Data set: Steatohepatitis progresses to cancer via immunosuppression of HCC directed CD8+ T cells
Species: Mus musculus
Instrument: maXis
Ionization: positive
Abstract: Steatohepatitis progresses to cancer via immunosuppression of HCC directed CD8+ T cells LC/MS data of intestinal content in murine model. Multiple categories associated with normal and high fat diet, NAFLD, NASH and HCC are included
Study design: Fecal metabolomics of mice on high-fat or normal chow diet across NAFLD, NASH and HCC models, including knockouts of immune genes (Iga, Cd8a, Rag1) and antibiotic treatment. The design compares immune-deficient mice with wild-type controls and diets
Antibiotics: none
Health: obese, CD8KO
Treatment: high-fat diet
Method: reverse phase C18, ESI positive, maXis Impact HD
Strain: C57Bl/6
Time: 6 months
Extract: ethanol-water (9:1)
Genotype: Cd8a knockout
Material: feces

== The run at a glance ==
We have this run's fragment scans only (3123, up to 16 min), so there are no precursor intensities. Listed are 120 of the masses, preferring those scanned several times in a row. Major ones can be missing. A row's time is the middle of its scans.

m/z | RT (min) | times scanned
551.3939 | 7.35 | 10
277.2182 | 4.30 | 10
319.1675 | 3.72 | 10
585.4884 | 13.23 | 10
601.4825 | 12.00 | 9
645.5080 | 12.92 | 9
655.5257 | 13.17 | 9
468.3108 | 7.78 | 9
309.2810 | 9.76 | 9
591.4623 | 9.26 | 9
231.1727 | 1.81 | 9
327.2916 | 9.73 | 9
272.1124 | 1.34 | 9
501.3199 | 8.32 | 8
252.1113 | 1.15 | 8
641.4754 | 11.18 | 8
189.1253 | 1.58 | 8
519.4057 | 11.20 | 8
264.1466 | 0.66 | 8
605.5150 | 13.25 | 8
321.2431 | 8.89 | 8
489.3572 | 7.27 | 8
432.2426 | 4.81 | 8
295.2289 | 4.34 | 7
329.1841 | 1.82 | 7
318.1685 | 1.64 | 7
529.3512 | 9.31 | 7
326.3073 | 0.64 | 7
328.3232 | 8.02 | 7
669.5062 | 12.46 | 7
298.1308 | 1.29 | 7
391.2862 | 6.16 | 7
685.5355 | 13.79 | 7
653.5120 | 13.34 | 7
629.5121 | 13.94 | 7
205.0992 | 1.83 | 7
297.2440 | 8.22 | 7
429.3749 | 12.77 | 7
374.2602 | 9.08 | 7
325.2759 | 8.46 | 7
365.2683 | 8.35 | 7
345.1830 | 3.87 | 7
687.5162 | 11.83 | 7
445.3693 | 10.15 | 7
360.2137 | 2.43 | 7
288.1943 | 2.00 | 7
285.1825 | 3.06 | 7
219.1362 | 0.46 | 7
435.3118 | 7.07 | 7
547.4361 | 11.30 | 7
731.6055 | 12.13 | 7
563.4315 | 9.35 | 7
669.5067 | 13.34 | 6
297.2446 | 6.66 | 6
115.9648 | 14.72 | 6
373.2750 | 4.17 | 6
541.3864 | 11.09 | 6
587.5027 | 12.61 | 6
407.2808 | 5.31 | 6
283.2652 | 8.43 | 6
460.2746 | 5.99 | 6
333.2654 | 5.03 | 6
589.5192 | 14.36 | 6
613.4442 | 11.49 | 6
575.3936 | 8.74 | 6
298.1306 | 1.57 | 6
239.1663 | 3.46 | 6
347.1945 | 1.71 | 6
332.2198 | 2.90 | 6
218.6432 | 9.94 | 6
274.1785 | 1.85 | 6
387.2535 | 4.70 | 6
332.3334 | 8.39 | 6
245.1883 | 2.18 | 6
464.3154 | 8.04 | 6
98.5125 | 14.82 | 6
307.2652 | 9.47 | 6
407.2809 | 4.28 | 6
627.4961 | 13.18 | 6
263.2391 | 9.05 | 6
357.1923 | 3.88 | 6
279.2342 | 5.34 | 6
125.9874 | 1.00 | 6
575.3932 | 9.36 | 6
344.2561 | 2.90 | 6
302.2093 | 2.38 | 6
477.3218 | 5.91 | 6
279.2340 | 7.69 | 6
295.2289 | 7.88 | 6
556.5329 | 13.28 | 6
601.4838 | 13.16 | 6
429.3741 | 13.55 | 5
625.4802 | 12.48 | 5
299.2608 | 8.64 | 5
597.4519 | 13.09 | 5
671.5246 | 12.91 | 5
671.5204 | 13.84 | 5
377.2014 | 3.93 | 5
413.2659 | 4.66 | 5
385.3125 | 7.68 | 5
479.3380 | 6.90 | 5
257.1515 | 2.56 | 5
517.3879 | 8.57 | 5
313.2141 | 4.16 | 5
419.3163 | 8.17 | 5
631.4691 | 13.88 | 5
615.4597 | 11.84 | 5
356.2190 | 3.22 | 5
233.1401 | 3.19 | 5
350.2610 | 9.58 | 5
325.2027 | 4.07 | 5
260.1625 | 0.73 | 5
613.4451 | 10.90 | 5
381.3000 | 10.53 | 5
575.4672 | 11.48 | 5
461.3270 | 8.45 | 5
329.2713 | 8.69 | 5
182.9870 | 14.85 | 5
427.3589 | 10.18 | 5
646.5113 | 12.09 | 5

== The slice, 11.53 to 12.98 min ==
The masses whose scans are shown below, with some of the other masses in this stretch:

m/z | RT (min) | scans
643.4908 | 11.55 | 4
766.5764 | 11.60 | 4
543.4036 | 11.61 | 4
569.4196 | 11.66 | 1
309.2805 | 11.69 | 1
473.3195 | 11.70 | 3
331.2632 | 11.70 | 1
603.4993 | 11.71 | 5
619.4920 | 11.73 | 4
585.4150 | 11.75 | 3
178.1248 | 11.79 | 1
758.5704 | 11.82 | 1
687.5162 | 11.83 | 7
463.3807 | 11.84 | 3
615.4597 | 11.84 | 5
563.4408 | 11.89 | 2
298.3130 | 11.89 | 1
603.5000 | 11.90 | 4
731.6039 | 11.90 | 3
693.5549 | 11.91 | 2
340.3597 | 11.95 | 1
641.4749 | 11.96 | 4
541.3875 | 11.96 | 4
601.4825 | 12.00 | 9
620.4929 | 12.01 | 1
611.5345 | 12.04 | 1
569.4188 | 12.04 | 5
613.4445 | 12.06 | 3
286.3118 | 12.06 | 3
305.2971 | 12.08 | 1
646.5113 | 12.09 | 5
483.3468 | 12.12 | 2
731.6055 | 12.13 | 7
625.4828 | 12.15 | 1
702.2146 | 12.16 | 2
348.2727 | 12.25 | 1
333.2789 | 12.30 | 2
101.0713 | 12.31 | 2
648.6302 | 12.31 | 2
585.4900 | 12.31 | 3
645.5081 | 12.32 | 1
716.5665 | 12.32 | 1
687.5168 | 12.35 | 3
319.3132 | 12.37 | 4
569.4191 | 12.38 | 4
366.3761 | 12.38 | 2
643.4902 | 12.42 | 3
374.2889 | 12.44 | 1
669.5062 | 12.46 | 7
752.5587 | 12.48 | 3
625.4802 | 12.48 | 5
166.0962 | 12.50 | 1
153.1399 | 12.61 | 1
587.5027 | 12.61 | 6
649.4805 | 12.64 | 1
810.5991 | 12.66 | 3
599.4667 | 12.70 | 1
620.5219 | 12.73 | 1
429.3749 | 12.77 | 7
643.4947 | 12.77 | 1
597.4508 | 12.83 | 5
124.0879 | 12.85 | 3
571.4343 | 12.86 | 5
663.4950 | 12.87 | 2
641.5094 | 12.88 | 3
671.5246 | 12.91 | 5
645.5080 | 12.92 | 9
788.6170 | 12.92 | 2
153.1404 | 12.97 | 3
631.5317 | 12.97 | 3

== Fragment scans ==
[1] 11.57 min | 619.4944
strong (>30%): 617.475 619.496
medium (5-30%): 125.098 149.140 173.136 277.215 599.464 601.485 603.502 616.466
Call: Best ion formula, uncertain: C38H67O6+.

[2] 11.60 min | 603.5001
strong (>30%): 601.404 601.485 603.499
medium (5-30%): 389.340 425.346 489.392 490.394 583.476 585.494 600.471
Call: Best ion formula, uncertain: C38H67O5+.

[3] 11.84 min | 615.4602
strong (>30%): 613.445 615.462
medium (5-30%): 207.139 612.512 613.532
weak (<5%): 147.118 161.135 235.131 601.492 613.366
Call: Best ion formula, uncertain: C36H64NaO6+. This scan alone may not settle the call.

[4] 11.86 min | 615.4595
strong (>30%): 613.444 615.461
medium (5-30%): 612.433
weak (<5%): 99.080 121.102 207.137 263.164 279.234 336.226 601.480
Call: Best ion formula, uncertain: C36H64NaO6+. This scan alone may not settle the call.

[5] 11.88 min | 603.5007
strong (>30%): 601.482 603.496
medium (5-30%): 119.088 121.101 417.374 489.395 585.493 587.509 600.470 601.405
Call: The ion is C38H67O5+.

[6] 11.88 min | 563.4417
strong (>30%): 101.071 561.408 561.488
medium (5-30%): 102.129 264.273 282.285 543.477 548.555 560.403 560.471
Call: Low-mass fragments fit 102.129 C6H16N+, 101.071 C4H9N2O+. No confident formula. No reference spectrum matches.

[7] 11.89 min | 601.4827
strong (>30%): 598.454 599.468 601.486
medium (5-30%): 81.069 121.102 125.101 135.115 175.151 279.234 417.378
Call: Best ion formula, uncertain: C36H66NaO5+. Another ion of the same compound would help confirm this.

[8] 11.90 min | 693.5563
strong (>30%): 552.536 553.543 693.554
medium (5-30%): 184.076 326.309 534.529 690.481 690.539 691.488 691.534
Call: The ion is C37H78N2O7P+. (p = 0.91). Likely class: Organic phosphoric acids and derivatives. This scan alone may not settle the call.
Annotated peaks: 693.554 = C37H78N2O7P+ precursor | 552.536 = C35H70NO3+ | 534.529 = C35H68NO2+ | 326.309 = C20H40NO2+

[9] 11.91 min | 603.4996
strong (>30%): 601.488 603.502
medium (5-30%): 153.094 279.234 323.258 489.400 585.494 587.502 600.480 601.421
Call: Best ion formula, uncertain: C38H67O5+.

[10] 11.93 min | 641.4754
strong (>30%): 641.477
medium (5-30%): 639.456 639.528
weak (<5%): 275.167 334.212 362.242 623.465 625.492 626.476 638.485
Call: Best ion formula, uncertain: C40H65O6+. This scan alone may not settle the call.

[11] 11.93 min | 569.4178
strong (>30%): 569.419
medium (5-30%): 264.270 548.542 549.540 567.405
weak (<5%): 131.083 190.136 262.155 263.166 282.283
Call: No confident formula. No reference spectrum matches.

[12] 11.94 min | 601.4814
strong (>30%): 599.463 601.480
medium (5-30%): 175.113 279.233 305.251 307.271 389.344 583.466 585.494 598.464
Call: Tentative formulas, best first: C33H65N2O7+, score 0.25. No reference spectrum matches.

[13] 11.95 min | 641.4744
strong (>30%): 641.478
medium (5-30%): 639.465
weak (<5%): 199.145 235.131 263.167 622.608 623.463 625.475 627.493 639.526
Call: Best ion formula, uncertain: C40H65O6+. This scan alone may not settle the call.

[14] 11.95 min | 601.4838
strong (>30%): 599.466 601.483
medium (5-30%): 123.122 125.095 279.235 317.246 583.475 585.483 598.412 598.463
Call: Precursor loses H2O to 583.475. Tentative formulas, best first: C33H65N2O7+, score 0.42. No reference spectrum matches.

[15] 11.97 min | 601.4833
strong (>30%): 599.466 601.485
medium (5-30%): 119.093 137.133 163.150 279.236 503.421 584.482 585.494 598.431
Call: Low-mass fragments fit 163.150 C12H19+, 137.133 C10H17+. No confident formula. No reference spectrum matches.

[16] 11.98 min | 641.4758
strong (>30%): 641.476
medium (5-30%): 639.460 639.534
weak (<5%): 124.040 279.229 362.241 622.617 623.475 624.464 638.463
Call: Best ion formula, uncertain: C40H65O6+. This scan alone may not settle the call.

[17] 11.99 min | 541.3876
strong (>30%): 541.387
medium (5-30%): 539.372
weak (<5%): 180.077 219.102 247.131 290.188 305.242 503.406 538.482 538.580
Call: No confident formula. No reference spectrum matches.

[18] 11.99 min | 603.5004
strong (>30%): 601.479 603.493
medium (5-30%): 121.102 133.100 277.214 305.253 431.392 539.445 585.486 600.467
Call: Best ion formula, uncertain: C38H67O5+.

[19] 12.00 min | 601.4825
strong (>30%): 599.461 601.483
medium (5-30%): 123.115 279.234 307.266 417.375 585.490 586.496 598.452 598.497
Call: No confident formula. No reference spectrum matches.

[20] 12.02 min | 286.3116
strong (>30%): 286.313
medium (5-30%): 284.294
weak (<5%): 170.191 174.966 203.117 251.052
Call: Best ion formula, uncertain: C18H40NO+.

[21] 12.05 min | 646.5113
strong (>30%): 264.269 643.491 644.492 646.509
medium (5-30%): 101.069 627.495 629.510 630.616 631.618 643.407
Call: Best ion formula, uncertain: C38H70NaO6+. What was isolated is the M+1 isotope of that ion.

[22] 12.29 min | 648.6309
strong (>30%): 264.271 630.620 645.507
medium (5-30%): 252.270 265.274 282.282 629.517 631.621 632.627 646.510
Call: Cer 18:1;O2/24:1, C42H81NO3, [M+H]+; ceramide by its class-specific fragments. Double-bond positions are not determined.
Annotated peaks: 630.620 = C42H80NO2+ (loss of H2O) | 282.282 = C18H36NO+ | 264.271 = C18H34N+ | 252.270 = C17H34N+

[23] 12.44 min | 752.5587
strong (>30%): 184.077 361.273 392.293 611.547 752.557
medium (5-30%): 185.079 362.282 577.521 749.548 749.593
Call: The ion is C43H79NO7P+. (p = 0.95).
Annotated peaks: 752.557 = C43H79NO7P+ precursor | 611.547 = C41H71O3+ | 577.521 = C37H69O4+ | 392.293 = C20H43NO4P+ | 362.282 = C19H41NO3P+ | 361.273 = C23H37O3+ | 184.077 = C12H10NO+

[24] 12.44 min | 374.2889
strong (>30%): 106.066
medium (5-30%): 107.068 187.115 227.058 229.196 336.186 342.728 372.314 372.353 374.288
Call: Low-mass fragments fit 106.066 C7H8N+. Tentative formulas, best first: C20H40NO5+, score 0.30. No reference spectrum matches.

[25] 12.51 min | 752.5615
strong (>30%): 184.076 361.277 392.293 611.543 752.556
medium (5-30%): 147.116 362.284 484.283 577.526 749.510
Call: The ion is C43H79NO7P+. (p = 0.96).
Annotated peaks: 752.556 = C43H79NO7P+ precursor | 611.543 = C41H71O3+ | 577.526 = C37H69O4+ | 484.283 = C25H43NO6P+ | 392.293 = C20H43NO4P+ | 361.277 = C23H37O3+ | 147.116 = C11H15+

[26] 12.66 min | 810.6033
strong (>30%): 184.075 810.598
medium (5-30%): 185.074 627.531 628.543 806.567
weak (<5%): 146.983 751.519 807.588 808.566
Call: Lipid PC 38:4 (C46H84NO8P, [M+H]+); chains and positions are not fixed. (p = 0.93)

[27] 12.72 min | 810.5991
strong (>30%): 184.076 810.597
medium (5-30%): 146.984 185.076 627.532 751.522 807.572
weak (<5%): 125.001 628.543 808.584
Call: Lipid PC 38:4 (C46H84NO8P, [M+H]+); chains and positions are not fixed. (p = 0.91).
Annotated peaks: 810.597 = C46H85NO8P+ precursor | 146.984 = C4H4O4P+

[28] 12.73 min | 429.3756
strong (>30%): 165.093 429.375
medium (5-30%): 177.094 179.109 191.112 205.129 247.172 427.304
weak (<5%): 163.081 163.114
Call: The ion is C29H49O2+. (p = 0.92).
Annotated peaks: 429.375 = C29H49O2+ precursor | 247.172 = C16H23O2+ | 179.109 = C11H15O2+ | 177.094 = C11H13O2+ | 165.093 = C10H13O2+ | 163.114 = C11H15O+

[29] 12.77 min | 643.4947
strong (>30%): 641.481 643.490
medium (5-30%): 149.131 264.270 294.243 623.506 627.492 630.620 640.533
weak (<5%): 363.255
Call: Best ion formula, uncertain: C38H68NaO6+. This scan alone may not settle the call.

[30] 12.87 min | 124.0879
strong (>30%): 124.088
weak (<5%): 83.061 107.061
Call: The ion is C6H10N3+. (p = 1.00).
Annotated peaks: 124.088 = C6H10N3+ precursor | 107.061 = C6H7N2+ (loss of NH3) | 83.061 = C4H7N2+ (loss of C2H3N)

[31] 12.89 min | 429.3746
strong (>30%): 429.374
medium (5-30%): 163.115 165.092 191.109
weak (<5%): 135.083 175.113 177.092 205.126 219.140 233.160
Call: The ion is C29H49O2+. (p = 0.98).
Annotated peaks: 429.374 = C29H49O2+ precursor | 219.140 = C14H19O2+ | 191.109 = C12H15O2+ | 177.092 = C11H13O2+ | 175.113 = C12H15O+ | 165.092 = C10H13O2+

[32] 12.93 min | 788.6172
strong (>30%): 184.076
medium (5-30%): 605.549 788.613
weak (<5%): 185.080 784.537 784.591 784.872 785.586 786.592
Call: PC 36:1, C44H86NO8P, [M+H]+; phosphatidylcholine by its class-specific fragments. Sum composition; the individual chains are not resolved.

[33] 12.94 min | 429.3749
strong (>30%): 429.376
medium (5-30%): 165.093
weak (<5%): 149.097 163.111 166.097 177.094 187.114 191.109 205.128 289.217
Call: The ion is C29H49O2+. (p = 0.98). Likely class: Prenol lipids.
Annotated peaks: 429.376 = C29H49O2+ precursor | 289.217 = C19H29O2+ | 191.109 = C12H15O2+ | 187.114 = C13H15O+ | 165.093 = C10H13O2+ | 163.111 = C11H15O+ | 149.097 = C10H13O+
Candidates for C29H48O2 [M+H]+, with the chance of each: Cc1c(C)c2c(c(C)c1O)CCC(C)(C=CCC(C)CCCC(C)CCCC(C)C)O2: 26% | something else: 74%

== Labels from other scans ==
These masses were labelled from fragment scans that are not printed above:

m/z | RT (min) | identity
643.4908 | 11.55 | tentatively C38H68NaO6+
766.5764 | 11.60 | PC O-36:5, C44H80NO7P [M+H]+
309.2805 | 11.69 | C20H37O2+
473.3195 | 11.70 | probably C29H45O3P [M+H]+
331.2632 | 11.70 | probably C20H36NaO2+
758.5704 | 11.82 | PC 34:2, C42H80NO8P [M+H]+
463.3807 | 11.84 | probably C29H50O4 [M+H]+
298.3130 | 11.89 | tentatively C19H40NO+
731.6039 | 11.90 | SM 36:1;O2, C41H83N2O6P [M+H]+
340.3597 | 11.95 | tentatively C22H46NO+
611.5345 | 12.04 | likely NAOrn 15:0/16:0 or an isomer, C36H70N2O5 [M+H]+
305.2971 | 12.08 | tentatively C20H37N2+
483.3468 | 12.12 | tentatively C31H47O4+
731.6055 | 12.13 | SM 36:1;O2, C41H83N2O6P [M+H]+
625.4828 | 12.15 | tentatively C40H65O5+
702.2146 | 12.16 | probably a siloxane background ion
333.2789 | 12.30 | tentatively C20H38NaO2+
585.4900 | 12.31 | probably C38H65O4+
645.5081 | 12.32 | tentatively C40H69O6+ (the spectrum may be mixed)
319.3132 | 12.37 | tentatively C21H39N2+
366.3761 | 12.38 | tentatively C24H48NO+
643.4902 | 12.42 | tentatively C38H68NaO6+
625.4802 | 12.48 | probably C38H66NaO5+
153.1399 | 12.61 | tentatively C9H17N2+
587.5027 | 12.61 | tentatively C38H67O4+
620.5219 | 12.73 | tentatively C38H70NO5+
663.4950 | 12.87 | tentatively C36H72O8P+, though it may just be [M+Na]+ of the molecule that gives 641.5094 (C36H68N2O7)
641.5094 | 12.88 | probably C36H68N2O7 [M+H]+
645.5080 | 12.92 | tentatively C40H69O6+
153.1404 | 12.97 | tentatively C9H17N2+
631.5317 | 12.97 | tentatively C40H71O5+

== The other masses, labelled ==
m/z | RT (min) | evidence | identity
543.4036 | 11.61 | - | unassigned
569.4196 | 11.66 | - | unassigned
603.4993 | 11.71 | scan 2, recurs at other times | tentatively C38H67O5+ (perhaps background, or a peak's tail)
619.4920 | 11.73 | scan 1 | tentatively C38H67O6+
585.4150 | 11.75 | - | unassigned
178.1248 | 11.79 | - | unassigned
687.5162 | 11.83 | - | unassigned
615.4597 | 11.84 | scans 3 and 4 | tentatively C36H64NaO6+
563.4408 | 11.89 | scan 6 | unassigned
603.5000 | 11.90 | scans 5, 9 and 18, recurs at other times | probably C38H67O5+ (perhaps background, or a peak's tail)
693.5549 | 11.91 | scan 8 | probably C37H78N2O7P+
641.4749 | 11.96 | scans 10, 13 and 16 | tentatively C40H65O6+
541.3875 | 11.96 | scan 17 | unassigned
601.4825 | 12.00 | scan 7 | tentatively C36H66NaO5+
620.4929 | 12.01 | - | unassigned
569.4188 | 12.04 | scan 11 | unassigned
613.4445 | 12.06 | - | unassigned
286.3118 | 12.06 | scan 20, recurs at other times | tentatively C18H40NO+ (perhaps background, or a peak's tail)
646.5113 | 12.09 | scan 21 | perhaps an isotope peak of C38H70NaO6+
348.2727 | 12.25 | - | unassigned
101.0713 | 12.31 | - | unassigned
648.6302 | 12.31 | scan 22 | Cer 18:1;O2/24:1, C42H81NO3 [M+H]+
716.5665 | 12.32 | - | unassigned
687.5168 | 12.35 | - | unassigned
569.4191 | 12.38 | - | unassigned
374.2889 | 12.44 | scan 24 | unassigned
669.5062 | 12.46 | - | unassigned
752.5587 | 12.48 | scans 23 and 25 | C43H79NO7P+
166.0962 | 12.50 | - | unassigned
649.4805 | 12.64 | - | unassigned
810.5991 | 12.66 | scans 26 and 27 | PC 38:4, C46H84NO8P [M+H]+
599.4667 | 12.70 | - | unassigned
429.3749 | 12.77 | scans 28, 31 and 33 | C29H49O2+
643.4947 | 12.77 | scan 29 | tentatively C38H68NaO6+
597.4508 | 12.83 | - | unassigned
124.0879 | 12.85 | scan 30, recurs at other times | C6H10N3+ (perhaps background, or a peak's tail)
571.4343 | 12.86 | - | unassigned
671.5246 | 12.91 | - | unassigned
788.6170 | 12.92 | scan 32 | PC 36:1, C44H86NO8P [M+H]+